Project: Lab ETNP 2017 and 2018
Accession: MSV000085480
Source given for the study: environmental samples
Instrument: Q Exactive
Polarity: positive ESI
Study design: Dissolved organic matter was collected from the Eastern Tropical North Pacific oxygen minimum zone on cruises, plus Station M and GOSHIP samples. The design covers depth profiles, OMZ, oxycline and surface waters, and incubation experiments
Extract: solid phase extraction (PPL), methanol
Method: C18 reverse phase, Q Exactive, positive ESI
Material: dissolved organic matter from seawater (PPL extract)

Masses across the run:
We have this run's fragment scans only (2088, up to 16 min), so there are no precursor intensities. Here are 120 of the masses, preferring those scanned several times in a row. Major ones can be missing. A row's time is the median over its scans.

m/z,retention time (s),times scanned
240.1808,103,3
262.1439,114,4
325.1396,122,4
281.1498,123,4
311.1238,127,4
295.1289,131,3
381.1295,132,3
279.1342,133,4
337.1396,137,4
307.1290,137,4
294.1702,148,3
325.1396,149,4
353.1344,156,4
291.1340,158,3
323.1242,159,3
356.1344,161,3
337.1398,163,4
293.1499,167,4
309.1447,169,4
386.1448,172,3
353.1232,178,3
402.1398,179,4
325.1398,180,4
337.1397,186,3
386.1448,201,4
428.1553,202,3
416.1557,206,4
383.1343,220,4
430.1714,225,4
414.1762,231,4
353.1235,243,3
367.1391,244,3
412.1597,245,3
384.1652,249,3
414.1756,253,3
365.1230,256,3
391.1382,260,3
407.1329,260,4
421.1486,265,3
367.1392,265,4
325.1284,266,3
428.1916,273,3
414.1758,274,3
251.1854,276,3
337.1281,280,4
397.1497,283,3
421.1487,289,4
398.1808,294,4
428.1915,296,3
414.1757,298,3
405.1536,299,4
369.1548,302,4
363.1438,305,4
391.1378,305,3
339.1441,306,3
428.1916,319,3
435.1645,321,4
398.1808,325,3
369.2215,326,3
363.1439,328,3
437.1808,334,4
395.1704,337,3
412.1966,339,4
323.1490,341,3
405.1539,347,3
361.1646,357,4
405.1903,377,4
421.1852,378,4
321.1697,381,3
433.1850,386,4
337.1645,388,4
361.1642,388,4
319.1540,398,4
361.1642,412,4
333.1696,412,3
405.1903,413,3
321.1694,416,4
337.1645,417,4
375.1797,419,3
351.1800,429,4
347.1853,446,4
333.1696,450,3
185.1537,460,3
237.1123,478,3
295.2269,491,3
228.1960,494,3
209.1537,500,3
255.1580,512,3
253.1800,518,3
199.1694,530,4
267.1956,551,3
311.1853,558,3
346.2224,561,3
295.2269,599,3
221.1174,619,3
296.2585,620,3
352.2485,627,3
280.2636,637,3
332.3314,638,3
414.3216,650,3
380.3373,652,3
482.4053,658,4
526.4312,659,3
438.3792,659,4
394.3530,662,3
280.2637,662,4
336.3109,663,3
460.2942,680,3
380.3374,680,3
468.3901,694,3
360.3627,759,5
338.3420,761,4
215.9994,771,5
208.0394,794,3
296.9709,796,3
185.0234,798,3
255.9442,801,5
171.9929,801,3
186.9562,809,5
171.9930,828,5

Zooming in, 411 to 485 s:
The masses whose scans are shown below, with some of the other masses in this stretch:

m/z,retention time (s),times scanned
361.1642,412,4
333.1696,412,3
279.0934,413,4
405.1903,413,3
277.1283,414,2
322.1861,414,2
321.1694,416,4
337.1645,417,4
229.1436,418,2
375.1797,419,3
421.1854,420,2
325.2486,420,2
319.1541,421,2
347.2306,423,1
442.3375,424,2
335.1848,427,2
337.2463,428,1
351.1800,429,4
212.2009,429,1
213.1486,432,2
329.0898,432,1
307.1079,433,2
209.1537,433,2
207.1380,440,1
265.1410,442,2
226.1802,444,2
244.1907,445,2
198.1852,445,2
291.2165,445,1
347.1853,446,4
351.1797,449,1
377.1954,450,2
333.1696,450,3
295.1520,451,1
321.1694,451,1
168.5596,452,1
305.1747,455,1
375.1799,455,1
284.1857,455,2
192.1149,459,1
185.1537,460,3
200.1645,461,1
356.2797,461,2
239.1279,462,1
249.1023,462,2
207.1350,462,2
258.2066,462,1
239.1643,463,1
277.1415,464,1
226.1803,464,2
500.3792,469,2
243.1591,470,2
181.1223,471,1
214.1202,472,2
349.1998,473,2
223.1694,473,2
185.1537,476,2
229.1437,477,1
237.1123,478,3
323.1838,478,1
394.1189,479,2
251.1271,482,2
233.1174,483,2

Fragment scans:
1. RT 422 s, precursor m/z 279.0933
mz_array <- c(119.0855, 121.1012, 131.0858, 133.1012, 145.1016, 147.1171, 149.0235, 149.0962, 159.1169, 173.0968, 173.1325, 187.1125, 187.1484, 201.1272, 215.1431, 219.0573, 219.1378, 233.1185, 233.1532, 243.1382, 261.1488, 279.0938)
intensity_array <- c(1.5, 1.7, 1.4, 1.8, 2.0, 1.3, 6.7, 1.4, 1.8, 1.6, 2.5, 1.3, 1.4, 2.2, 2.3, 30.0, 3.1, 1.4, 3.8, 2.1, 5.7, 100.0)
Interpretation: Composition C18H16OP+; not identified further.

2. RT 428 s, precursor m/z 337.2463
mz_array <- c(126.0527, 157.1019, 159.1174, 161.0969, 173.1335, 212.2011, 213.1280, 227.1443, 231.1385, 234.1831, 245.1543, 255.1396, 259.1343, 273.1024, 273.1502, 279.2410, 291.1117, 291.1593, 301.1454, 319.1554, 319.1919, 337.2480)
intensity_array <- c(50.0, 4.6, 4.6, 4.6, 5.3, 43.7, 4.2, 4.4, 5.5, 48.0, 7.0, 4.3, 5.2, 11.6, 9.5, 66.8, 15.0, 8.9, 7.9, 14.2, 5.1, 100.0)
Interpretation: Best ion formula, uncertain: C17H34N2NaO3+. Confidence 0.59.
Assigned peaks: 337.2480 C17H34N2NaO3+ (precursor) | 279.2410 C15H32N2NaO+ (C2H2O2 lost) | 234.1831 C13H25NNaO+ (C4H9NO2 lost) | 212.2011 C13H26NO+ (C4H8NNaO2 lost) | 173.1335 C13H17+ | 161.0969 C11H13O+ | 159.1174 C12H15+ | 157.1019 C12H13+ | 126.0527 C4H9NNaO2+
Chance of each structure for C17H34N2O3 [M+Na]+: 2-[3-(decanoylamino)propyl-dimethylazaniumyl]acetate, CCCCCCCCCC(=O)NCCC[N+](C)(C)CC(=O)[O-]: 17% | CCCCCCCCCCC(=O)NCCN(CC)CC(=O)O (in silico): 5% | none of these: 78%

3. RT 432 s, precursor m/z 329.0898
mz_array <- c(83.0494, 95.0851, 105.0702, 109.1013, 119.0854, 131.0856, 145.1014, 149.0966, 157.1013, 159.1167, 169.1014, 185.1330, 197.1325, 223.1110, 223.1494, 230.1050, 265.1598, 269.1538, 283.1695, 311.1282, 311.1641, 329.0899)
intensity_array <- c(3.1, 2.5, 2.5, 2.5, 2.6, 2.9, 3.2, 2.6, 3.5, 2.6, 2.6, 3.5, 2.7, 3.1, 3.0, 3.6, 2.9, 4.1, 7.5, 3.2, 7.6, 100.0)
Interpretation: Best ion formula, uncertain: C18H14N2NaO3+. Another ion of the same compound would help confirm this.

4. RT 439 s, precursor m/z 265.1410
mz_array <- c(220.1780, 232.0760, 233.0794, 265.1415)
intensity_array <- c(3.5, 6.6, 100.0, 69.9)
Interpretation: Composition C13H22NaO4+; not identified further. Another ion of the same compound would help confirm this. Some main peaks are unassigned, so the spectrum may be mixed.

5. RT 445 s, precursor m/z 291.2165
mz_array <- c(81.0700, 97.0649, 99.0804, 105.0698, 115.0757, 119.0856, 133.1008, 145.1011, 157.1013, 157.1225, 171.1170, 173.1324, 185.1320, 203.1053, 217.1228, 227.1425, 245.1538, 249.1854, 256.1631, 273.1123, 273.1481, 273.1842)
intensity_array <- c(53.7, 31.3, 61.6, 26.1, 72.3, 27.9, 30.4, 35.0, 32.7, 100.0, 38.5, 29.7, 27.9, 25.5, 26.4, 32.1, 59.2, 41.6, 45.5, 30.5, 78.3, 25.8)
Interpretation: C15H31O5+; most likely C15H30O5 as [M+H]+. No structure assigned. A better scan would help confirm this. Confidence 0.79.
Assigned peaks: 173.1324 C13H17+ | 157.1225 C9H17O2+ (C6H14O3 lost) | 157.1013 C12H13+ | 145.1011 C11H13+ | 133.1008 C10H13+ | 119.0856 C9H11+ | 115.0757 C6H11O2+ (C9H20O3 lost) | 105.0698 C8H9+ | 99.0804 C6H11O+ (C9H20O4 lost) | 97.0649 C6H9O+ | 81.0700 C6H9+

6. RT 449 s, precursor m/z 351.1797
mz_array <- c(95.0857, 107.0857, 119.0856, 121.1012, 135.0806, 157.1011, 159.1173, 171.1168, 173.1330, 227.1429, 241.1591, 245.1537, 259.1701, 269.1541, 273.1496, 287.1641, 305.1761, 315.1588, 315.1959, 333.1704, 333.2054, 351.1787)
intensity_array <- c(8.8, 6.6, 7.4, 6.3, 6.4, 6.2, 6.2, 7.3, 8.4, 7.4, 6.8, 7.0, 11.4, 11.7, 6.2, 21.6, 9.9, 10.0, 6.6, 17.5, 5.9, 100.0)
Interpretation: C19H27O6+; most likely C19H26O6 as [M+H]+. No structure assigned. Confidence 0.90.
Assigned peaks: 351.1787 C19H27O6+ (precursor) | 333.1704 C19H25O5+ (H2O lost) | 315.1588 C19H23O4+ (2 H2O lost) | 287.1641 C18H23O3+ (CH2O2 + H2O lost) | 273.1496 C17H21O3+ (C2H6O3 lost) | 269.1541 C18H21O2+ | 259.1701 C17H23O2+ (C2H4O4 lost) | 245.1537 C16H21O2+ (C3H6O4 lost) | 241.1591 C17H21O+ (C2H6O5 lost) | 227.1429 C16H19O+ (C3H8O5 lost) | 173.1330 C13H17+ (C6H10O6 lost) | 171.1168 C13H15+ (C6H12O6 lost) | 159.1173 C12H15+ (C7H12O6 lost) | 157.1011 C12H13+ (C7H14O6 lost) | 135.0806 C9H11O+ | 121.1012 C9H13+ | 119.0856 C9H11+ | 107.0857 C8H11+ | 95.0857 C7H11+

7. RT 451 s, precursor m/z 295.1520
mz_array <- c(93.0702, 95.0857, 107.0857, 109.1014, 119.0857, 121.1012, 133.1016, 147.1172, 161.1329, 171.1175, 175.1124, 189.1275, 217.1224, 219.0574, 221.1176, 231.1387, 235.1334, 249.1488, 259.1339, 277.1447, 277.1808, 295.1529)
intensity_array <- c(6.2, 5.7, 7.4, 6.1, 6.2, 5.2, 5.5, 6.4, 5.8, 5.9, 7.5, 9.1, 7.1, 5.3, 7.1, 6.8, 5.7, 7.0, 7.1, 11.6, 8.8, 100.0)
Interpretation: Composition C14H24NaO5+; not identified further. Another ion of the same compound would help confirm this. Confidence 0.98.
Assigned peaks: 295.1529 C14H24NaO5+ (precursor) | 235.1334 C14H19O3+ | 221.1176 C13H17O3+ | 217.1224 C14H17O2+ | 189.1275 C13H17O+ | 175.1124 C12H15O+ | 171.1175 C13H15+ | 161.1329 C12H17+ | 147.1172 C11H15+ | 133.1016 C10H13+ | 121.1012 C9H13+ (C5H11NaO5 lost) | 119.0857 C9H11+ | 109.1014 C8H13+ (C6H11NaO5 lost) | 107.0857 C8H11+ (C6H13NaO5 lost) | 95.0857 C7H11+ | 93.0702 C7H9+

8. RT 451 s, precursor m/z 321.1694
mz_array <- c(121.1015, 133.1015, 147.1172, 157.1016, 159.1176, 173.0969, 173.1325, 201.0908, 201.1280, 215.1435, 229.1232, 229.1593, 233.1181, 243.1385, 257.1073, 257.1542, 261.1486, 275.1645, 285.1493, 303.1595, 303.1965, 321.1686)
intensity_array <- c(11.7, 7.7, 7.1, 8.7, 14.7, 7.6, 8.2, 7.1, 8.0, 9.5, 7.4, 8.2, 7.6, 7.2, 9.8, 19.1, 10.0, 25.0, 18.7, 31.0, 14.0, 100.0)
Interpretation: C18H25O5+; most likely C18H24O5 as [M+H]+. No structure assigned. Confidence 0.88.
Assigned peaks: 321.1686 C18H25O5+ (precursor) | 303.1595 C18H23O4+ (H2O lost) | 285.1493 C18H21O3+ (2 H2O lost) | 275.1645 C17H23O3+ (CH2O2 lost) | 261.1486 C16H21O3+ (C2H4O2 lost) | 257.1542 C17H21O2+ (CH2O2 + H2O lost) | 243.1385 C16H19O2+ (C2H6O3 lost) | 233.1181 C14H17O3+ (C4H8O2 lost) | 229.1593 C16H21O+ (C2H4O4 lost) | 229.1232 C15H17O2+ (C3H8O3 lost) | 215.1435 C15H19O+ (C3H6O4 lost) | 201.1280 C14H17O+ (C4H8O4 lost) | 201.0908 C13H13O2+ (C5H12O3 lost) | 173.1325 C13H17+ (C5H8O5 lost) | 173.0969 C12H13O+ (C6H12O4 lost) | 159.1176 C12H15+ (C6H10O5 lost) | 157.1016 C12H13+ (C6H12O5 lost) | 147.1172 C11H15+ (C7H10O5 lost) | 133.1015 C10H13+ (C8H12O5 lost) | 121.1015 C9H13+

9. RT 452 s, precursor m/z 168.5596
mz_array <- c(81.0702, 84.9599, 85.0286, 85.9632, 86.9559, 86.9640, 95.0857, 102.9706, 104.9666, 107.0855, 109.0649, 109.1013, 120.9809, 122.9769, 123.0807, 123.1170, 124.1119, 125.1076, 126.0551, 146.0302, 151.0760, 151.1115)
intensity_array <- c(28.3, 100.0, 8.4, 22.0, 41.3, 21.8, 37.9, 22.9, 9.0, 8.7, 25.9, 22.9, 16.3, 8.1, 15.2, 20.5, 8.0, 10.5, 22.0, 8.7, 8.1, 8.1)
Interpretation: Reads as inorganic or metal-containing ion. A better scan would help confirm this. Confidence 0.78.

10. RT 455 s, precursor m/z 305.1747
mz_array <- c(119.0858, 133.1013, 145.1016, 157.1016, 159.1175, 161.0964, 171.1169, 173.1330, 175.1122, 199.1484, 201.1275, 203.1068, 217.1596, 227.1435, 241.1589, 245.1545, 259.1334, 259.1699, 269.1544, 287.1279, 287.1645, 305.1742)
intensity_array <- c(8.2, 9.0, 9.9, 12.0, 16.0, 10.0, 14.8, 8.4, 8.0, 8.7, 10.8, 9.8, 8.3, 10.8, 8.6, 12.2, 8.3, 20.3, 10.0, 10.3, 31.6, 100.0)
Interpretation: Composition C18H25O4+; not identified further. Confidence 1.00.
Assigned peaks: 305.1742 C18H25O4+ (precursor) | 287.1645 C18H23O3+ (H2O lost) | 269.1544 C18H21O2+ (2 H2O lost) | 259.1699 C17H23O2+ (CH2O2 lost) | 259.1334 C16H19O3+ (C2H6O lost) | 245.1545 C16H21O2+ (C2H4O2 lost) | 241.1589 C17H21O+ (CH2O2 + H2O lost) | 227.1435 C16H19O+ (C2H6O3 lost) | 217.1596 C15H21O+ (C3H4O3 lost) | 203.1068 C13H15O2+ (C5H10O2 lost) | 201.1275 C14H17O+ (C4H8O3 lost) | 199.1484 C15H19+ (C3H6O4 lost) | 175.1122 C12H15O+ (C6H10O3 lost) | 173.1330 C13H17+ (C5H8O4 lost) | 171.1169 C13H15+ (C5H10O4 lost) | 161.0964 C11H13O+ (C7H12O3 lost) | 159.1175 C12H15+ (C6H10O4 lost) | 157.1016 C12H13+ (C6H12O4 lost) | 145.1016 C11H13+ (C7H12O4 lost) | 133.1013 C10H13+ (C8H12O4 lost) | 119.0858 C9H11+ (C9H14O4 lost)

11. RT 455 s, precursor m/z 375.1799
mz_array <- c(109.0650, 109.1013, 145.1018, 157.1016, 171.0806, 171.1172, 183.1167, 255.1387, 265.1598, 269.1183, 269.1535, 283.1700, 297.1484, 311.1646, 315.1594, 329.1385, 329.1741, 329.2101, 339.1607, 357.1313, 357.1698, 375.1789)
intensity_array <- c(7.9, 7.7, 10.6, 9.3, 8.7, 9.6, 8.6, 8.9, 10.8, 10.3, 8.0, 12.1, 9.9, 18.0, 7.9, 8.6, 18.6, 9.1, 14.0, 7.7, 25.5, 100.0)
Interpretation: C21H27O6+; most likely C21H26O6 as [M+H]+. No structure assigned. Confidence 0.81.
Assigned peaks: 375.1789 C21H27O6+ (precursor) | 357.1698 C21H25O5+ (H2O lost) | 329.1741 C20H25O4+ (CH2O2 lost) | 329.1385 C19H21O5+ (C2H6O lost) | 315.1594 C19H23O4+ (C2H4O2 lost) | 311.1646 C20H23O3+ (CH2O2 + H2O lost) | 297.1484 C19H21O3+ (C2H6O3 lost) | 283.1700 C19H23O2+ (C2H4O4 lost) | 269.1535 C18H21O2+ (C3H6O4 lost) | 269.1183 C17H17O3+ (C4H10O3 lost) | 265.1598 C19H21O+ (C2H6O5 lost) | 255.1387 C17H19O2+ (C4H8O4 lost) | 183.1167 C14H15+ (C7H12O6 lost) | 171.1172 C13H15+ | 171.0806 C12H11O+ | 157.1016 C12H13+ | 145.1018 C11H13+ | 109.1013 C8H13+ | 109.0650 C7H9O+

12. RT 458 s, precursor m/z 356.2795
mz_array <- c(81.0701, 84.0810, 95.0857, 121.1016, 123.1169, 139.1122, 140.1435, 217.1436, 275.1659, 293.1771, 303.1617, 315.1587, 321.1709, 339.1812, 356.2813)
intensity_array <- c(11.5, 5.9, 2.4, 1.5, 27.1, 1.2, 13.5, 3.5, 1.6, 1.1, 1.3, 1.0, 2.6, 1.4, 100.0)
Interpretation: C20H38NO4+; most likely C20H37NO4 as [M+H]+. No structure assigned. Confidence 0.99.
Assigned peaks: 356.2813 C20H38NO4+ (precursor) | 217.1436 C11H21O4+ (C9H17N lost) | 140.1435 C9H18N+ | 139.1122 C9H15O+ | 123.1169 C9H15+ | 121.1016 C9H13+ | 95.0857 C7H11+ | 84.0810 C5H10N+ | 81.0701 C6H9+

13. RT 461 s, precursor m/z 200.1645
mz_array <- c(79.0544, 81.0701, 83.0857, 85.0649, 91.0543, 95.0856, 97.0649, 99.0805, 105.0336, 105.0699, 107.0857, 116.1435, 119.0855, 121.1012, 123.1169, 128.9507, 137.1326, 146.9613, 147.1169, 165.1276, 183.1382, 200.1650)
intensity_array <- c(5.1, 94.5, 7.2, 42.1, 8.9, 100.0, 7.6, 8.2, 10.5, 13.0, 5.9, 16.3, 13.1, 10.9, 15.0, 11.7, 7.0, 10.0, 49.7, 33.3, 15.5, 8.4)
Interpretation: Composition C11H22NO2+; not identified further. Confidence 0.96.
Assigned peaks: 200.1650 C11H22NO2+ (precursor) | 183.1382 C11H19O2+ (NH3 lost) | 165.1276 C11H17O+ (H2O + NH3 lost) | 147.1169 C11H15+ (2 H2O + NH3 lost) | 137.1326 C10H17+ (CH5NO2 lost) | 123.1169 C9H15+ (C2H7NO2 lost) | 121.1012 C9H13+ | 119.0855 C9H11+ | 116.1435 C7H18N+ (C4H4O2 lost) | 107.0857 C8H11+ | 105.0699 C8H9+ | 99.0805 C6H11O+ (C5H11NO lost) | 97.0649 C6H9O+ (C5H13NO lost) | 95.0856 C7H11+ (C4H11NO2 lost) | 91.0543 C7H7+ | 85.0649 C5H9O+ (C6H13NO lost) | 83.0857 C6H11+ (C5H11NO2 lost) | 81.0701 C6H9+ (C5H13NO2 lost) | 79.0544 C6H7+

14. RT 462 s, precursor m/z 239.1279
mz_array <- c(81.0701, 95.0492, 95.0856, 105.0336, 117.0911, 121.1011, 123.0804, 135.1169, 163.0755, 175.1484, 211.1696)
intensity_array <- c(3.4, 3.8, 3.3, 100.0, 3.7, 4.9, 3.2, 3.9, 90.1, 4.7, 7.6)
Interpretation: C13H19O4+; most likely C13H18O4 as [M+H]+. No structure assigned. Confidence 0.97.
Assigned peaks: 163.0755 C10H11O2+ (C3H8O2 lost) | 121.1011 C9H13+ (C4H6O4 lost) | 105.0336 C7H5O+ (C6H14O3 lost)

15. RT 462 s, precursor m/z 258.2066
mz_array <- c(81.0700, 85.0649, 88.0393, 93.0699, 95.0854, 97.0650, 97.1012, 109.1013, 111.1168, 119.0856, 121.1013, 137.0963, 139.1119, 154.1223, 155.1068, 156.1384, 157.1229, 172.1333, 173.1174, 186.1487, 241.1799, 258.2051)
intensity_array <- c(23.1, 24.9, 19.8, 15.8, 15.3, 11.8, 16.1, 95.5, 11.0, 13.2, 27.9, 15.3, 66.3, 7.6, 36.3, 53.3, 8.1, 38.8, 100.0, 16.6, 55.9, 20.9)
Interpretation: Composition C14H28NO3+; not identified further. Confidence 0.99.
Assigned peaks: 258.2051 C14H28NO3+ (precursor) | 241.1799 C14H25O3+ (NH3 lost) | 186.1487 C10H20NO2+ (C4H8O lost) | 173.1174 C9H17O3+ (C5H11N lost) | 172.1333 C9H18NO2+ (C5H10O lost) | 157.1229 C9H17O2+ (C5H11NO lost) | 156.1384 C9H18NO+ (C5H10O2 lost) | 155.1068 C9H15O2+ (C5H13NO lost) | 154.1223 C9H16NO+ (C5H12O2 lost) | 139.1119 C9H15O+ (C5H13NO2 lost) | 137.0963 C9H13O+ | 121.1013 C9H13+ | 119.0856 C9H11+ | 111.1168 C8H15+ (C6H13NO3 lost) | 109.1013 C8H13+ (C6H15NO3 lost) | 97.1012 C7H13+ (C7H15NO3 lost) | 97.0650 C6H9O+ (C8H19NO2 lost) | 95.0854 C7H11+ (C7H17NO3 lost) | 93.0699 C7H9+ | 85.0649 C5H9O+ (C9H19NO2 lost) | 81.0700 C6H9+ (C8H19NO3 lost)

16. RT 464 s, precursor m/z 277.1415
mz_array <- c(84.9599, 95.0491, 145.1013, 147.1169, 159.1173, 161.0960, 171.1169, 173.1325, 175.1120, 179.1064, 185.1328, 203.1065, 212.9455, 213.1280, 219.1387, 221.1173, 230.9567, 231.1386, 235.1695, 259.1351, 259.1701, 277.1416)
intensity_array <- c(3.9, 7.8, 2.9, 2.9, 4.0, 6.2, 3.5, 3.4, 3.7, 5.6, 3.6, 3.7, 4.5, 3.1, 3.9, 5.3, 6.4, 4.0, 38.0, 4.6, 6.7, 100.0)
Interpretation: Best ion formula, uncertain: C14H22NaO4+. A better scan would help confirm this.

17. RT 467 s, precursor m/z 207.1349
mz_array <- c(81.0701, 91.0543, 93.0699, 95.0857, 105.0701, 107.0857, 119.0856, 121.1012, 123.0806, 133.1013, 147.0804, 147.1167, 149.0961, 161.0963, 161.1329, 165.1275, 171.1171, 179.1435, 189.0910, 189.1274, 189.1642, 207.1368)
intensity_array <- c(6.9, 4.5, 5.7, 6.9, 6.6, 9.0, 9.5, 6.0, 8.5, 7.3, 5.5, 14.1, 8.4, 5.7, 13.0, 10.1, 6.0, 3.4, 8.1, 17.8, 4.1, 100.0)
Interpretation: Best ion formula, uncertain: C11H20NaO2+. Another ion of the same compound would help confirm this. Confidence 0.76.
Assigned peaks: 207.1368 C11H20NaO2+ (precursor) | 165.1275 C11H17O+ | 147.1167 C11H15+ | 133.1013 C10H13+ | 123.0806 C8H11O+ | 121.1012 C9H13+ | 119.0856 C9H11+ | 107.0857 C8H11+ | 105.0701 C8H9+ | 95.0857 C7H11+ (C4H9NaO2 lost) | 93.0699 C7H9+ | 91.0543 C7H7+ | 81.0701 C6H9+ (C5H11NaO2 lost)

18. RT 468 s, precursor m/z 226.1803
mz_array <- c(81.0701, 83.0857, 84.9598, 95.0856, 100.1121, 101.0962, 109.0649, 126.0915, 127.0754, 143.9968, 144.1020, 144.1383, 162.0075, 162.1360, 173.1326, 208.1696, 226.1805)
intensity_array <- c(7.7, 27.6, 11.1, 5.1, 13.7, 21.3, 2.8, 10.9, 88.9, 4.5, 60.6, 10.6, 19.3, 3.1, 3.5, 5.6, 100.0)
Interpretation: Composition C13H24NO2+; not identified further. Confidence 1.00.
Assigned peaks: 226.1805 C13H24NO2+ (precursor) | 208.1696 C13H22NO+ (H2O lost) | 144.1383 C8H18NO+ (C5H6O lost) | 144.1020 C7H14NO2+ (C6H10 lost) | 127.0754 C7H11O2+ (C6H13N lost) | 126.0915 C7H12NO+ (C6H12O lost) | 101.0962 C6H13O+ (C7H11NO lost) | 100.1121 C6H14N+ (C7H10O2 lost) | 95.0856 C7H11+ (C6H13NO2 lost) | 83.0857 C6H11+ (C7H13NO2 lost) | 81.0701 C6H9+ (C7H15NO2 lost)

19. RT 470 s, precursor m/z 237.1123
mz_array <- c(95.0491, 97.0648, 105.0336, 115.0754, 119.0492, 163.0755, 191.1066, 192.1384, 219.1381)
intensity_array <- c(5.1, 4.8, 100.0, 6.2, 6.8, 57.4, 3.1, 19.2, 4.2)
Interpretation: Composition C13H17O4+; not identified further. Confidence 1.00.
Assigned peaks: 163.0755 C10H11O2+ (C3H6O2 lost) | 119.0492 C8H7O+ (C5H10O3 lost) | 115.0754 C6H11O2+ (C7H6O2 lost) | 105.0336 C7H5O+ (C6H12O3 lost) | 97.0648 C6H9O+ (C7H8O3 lost) | 95.0491 C6H7O+ (C7H10O3 lost)

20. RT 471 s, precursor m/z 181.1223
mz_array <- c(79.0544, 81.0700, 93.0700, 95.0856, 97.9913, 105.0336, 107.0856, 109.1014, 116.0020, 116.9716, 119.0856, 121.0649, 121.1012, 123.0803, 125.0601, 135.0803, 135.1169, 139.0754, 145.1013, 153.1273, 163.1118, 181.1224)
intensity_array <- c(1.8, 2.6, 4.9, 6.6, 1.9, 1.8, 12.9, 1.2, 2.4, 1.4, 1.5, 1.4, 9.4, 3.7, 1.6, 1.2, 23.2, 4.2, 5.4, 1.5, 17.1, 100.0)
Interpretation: C11H16O2, seen as [M+H]+. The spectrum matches Dihydroactinidiolide, CC1(C)CCCC2(C)OC(=O)C=C12 (MSI level 2). Isomers are not excluded.
Assigned peaks: 181.1224 C11H17O2+ (precursor) | 163.1118 C11H15O+ (H2O lost) | 153.1273 C10H17O+ (CO lost) | 145.1013 C11H13+ (2 H2O lost) | 139.0754 C8H11O2+ (C3H6 lost) | 135.1169 C10H15+ (CH2O2 lost) | 125.0601 C7H9O2+ (C4H8 lost) | 123.0803 C8H11O+ (C3H6O lost) | 121.1012 C9H13+ (C2H4O2 lost) | 121.0649 C8H9O+ (C3H8O lost) | 119.0856 C9H11+ (C2H6O2 lost) | 109.1014 C8H13+ (C3H4O2 lost) | 107.0856 C8H11+ (C3H6O2 lost) | 95.0856 C7H11+ (C4H6O2 lost) | 93.0700 C7H9+ (C4H8O2 lost) | 81.0700 C6H9+ (C5H8O2 lost) | 79.0544 C6H7+ (C5H10O2 lost)

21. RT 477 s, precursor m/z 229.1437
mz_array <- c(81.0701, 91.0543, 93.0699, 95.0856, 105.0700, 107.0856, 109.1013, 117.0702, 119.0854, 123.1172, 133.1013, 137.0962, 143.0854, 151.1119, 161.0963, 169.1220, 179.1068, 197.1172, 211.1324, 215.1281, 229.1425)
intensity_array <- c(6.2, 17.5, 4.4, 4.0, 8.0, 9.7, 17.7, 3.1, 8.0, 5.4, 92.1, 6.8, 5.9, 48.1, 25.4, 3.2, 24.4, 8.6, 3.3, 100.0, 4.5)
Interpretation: C12H21O4+; most likely C12H20O4 as [M+H]+. No structure assigned. Confidence 0.99.
Assigned peaks: 229.1425 C12H21O4+ (precursor) | 215.1281 C11H19O4+ (CH2 lost) | 197.1172 C11H17O3+ (CH4O lost) | 179.1068 C11H15O2+ | 161.0963 C11H13O+ | 151.1119 C10H15O+ (C2H6O3 lost) | 143.0854 C11H11+ | 137.0962 C9H13O+ (C3H8O3 lost) | 133.1013 C10H13+ | 123.1172 C9H15+ (C3H6O4 lost) | 119.0854 C9H11+ | 109.1013 C8H13+ (C4H8O4 lost) | 107.0856 C8H11+ (C4H10O4 lost) | 105.0700 C8H9+ | 93.0699 C7H9+ (C5H12O4 lost) | 91.0543 C7H7+ | 81.0701 C6H9+ (C6H12O4 lost)

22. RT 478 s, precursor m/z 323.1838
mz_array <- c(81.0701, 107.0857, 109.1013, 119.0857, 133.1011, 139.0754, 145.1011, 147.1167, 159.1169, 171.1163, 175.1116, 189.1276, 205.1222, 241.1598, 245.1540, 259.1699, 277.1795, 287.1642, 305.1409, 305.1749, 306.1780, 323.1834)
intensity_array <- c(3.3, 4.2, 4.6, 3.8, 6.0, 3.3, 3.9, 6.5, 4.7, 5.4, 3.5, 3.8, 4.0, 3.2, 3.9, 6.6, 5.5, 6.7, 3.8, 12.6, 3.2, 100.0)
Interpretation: Best ion formula, uncertain: C16H28NaO5+. A better scan would help confirm this. Confidence 0.63.
Assigned peaks: 323.1834 C16H28NaO5+ (precursor) | 245.1540 C16H21O2+ | 205.1222 C13H17O2+ | 189.1276 C13H17O+ | 175.1116 C12H15O+ | 171.1163 C13H15+ | 159.1169 C12H15+ | 147.1167 C11H15+ | 145.1011 C11H13+ | 139.0754 C8H11O2+ (C8H17NaO3 lost) | 133.1011 C10H13+ | 119.0857 C9H11+ | 109.1013 C8H13+ | 107.0857 C8H11+ | 81.0701 C6H9+

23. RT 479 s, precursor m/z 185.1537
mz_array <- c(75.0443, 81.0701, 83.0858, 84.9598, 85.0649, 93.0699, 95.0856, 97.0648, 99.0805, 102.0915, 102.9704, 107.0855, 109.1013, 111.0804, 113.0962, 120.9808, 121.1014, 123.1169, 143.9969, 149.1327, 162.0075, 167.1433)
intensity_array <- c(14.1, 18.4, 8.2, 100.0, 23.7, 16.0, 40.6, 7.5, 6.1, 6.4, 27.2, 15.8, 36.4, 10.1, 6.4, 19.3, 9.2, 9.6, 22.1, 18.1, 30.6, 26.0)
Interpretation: C11H21O2+; most likely C11H20O2 as [M+H]+. No structure assigned. Confidence 0.87.
Assigned peaks: 167.1433 C11H19O+ (H2O lost) | 149.1327 C11H17+ (2 H2O lost) | 123.1169 C9H15+ (C2H6O2 lost) | 121.1014 C9H13+ | 113.0962 C7H13O+ (C4H8O lost) | 111.0804 C7H11O+ (C4H10O lost) | 109.1013 C8H13+ (C3H8O2 lost) | 107.0855 C8H11+ | 99.0805 C6H11O+ (C5H10O lost) | 97.0648 C6H9O+ (C5H12O lost) | 95.0856 C7H11+ (C4H10O2 lost) | 93.0699 C7H9+ | 85.0649 C5H9O+ (C6H12O lost) | 83.0858 C6H11+ (C5H10O2 lost) | 81.0701 C6H9+ (C5H12O2 lost) | 75.0443 C3H7O2+ (C8H14 lost)

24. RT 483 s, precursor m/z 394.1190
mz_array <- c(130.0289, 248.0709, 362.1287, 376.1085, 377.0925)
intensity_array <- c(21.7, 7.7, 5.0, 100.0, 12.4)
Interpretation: C24H16N3O3+; most likely C24H15N3O3 as [M+H]+. No structure assigned. Confidence 0.92.
Assigned peaks: 377.0925 C24H13N2O3+ (NH3 lost) | 376.1085 C24H14N3O2+ (H2O lost) | 248.0709 C16H10NO2+ (C8H6N2O lost)

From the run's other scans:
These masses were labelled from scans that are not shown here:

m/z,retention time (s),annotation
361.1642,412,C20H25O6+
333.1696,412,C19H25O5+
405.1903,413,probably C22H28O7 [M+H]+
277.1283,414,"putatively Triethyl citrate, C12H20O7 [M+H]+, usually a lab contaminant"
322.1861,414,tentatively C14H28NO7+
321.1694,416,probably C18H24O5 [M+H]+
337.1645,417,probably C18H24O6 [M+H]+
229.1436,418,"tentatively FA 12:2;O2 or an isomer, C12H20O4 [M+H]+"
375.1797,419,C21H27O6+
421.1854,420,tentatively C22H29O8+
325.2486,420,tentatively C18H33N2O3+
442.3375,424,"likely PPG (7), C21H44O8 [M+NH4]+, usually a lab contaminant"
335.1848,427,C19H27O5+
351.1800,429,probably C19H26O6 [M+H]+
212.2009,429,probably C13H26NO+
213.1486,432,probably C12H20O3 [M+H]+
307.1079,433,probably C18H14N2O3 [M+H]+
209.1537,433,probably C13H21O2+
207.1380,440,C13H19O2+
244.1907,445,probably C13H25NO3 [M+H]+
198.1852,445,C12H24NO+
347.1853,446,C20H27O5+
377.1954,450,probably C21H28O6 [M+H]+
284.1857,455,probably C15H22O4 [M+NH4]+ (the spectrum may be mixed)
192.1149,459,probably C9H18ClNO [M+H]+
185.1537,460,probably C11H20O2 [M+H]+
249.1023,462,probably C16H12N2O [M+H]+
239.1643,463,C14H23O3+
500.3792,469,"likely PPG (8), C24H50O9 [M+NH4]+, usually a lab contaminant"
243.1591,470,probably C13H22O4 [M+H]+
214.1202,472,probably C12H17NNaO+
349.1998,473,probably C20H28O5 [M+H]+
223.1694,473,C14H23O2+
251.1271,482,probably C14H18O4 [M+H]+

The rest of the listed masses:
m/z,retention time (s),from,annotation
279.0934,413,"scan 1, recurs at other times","probably C18H16OP+ (perhaps background, or a peak's tail)"
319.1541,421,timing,probably [M+H-H2O]+ of the molecule that gives 337.1645 (C18H24O6)
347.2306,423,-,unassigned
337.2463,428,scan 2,tentatively C17H34N2NaO3+
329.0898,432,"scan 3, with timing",probably [M+Na]+ of the molecule that gives 307.1079 (C18H14N2O3)
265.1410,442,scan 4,probably C13H22NaO4+ (the spectrum may be mixed)
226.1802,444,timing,probably [M+H-H2O]+ of the molecule that gives 244.1907 (C13H25NO3)
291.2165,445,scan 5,probably C15H30O5 [M+H]+
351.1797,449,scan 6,probably C19H26O6 [M+H]+
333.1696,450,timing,probably [M+H-H2O]+ of the molecule that gives 351.1797 (C19H26O6)
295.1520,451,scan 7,probably C14H24NaO5+
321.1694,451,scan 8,probably C18H24O5 [M+H]+
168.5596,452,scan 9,probably an inorganic or metal-containing ion
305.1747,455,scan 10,C18H25O4+
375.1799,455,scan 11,probably C21H26O6 [M+H]+
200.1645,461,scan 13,C11H22NO2+
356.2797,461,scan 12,probably C20H37NO4 [M+H]+
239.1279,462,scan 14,probably C13H18O4 [M+H]+
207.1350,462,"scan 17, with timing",probably [M+Na]+ of the molecule that gives 185.1537 (C11H20O2)
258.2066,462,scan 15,C14H28NO3+
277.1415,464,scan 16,tentatively C14H22NaO4+
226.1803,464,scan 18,C13H24NO2+
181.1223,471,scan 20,"putatively Dihydroactinidiolide, C11H16O2 [M+H]+"
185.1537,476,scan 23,probably C11H20O2 [M+H]+
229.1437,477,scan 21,probably C12H20O4 [M+H]+
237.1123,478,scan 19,C13H17O4+
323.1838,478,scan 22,tentatively C16H28NaO5+
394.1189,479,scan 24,probably C24H15N3O3 [M+H]+
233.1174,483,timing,probably [M+H-H2O]+ of the molecule that gives 251.1271 (C14H18O4)

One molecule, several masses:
- At 417 s, 2 masses probably come from one molecule, C18H24O6: 337.1645 [M+H]+ and 319.1541 [M+H-H2O]+.
- At 433 s, 2 masses probably come from one molecule, C18H14N2O3: 307.1079 [M+H]+ and 329.0898 [M+Na]+.
- At 445 s, 2 masses probably come from one molecule, C13H25NO3: 244.1907 [M+H]+ and 226.1802 [M+H-H2O]+.
- At 449 s, 2 masses probably come from one molecule, C19H26O6: 351.1797 [M+H]+ and 333.1696 [M+H-H2O]+.
- At 460 s, 2 masses probably come from one molecule, C11H20O2: 185.1537 [M+H]+ and 207.1350 [M+Na]+.
- At 482 s, 2 masses probably come from one molecule, C14H18O4: 251.1271 [M+H]+ and 233.1174 [M+H-H2O]+.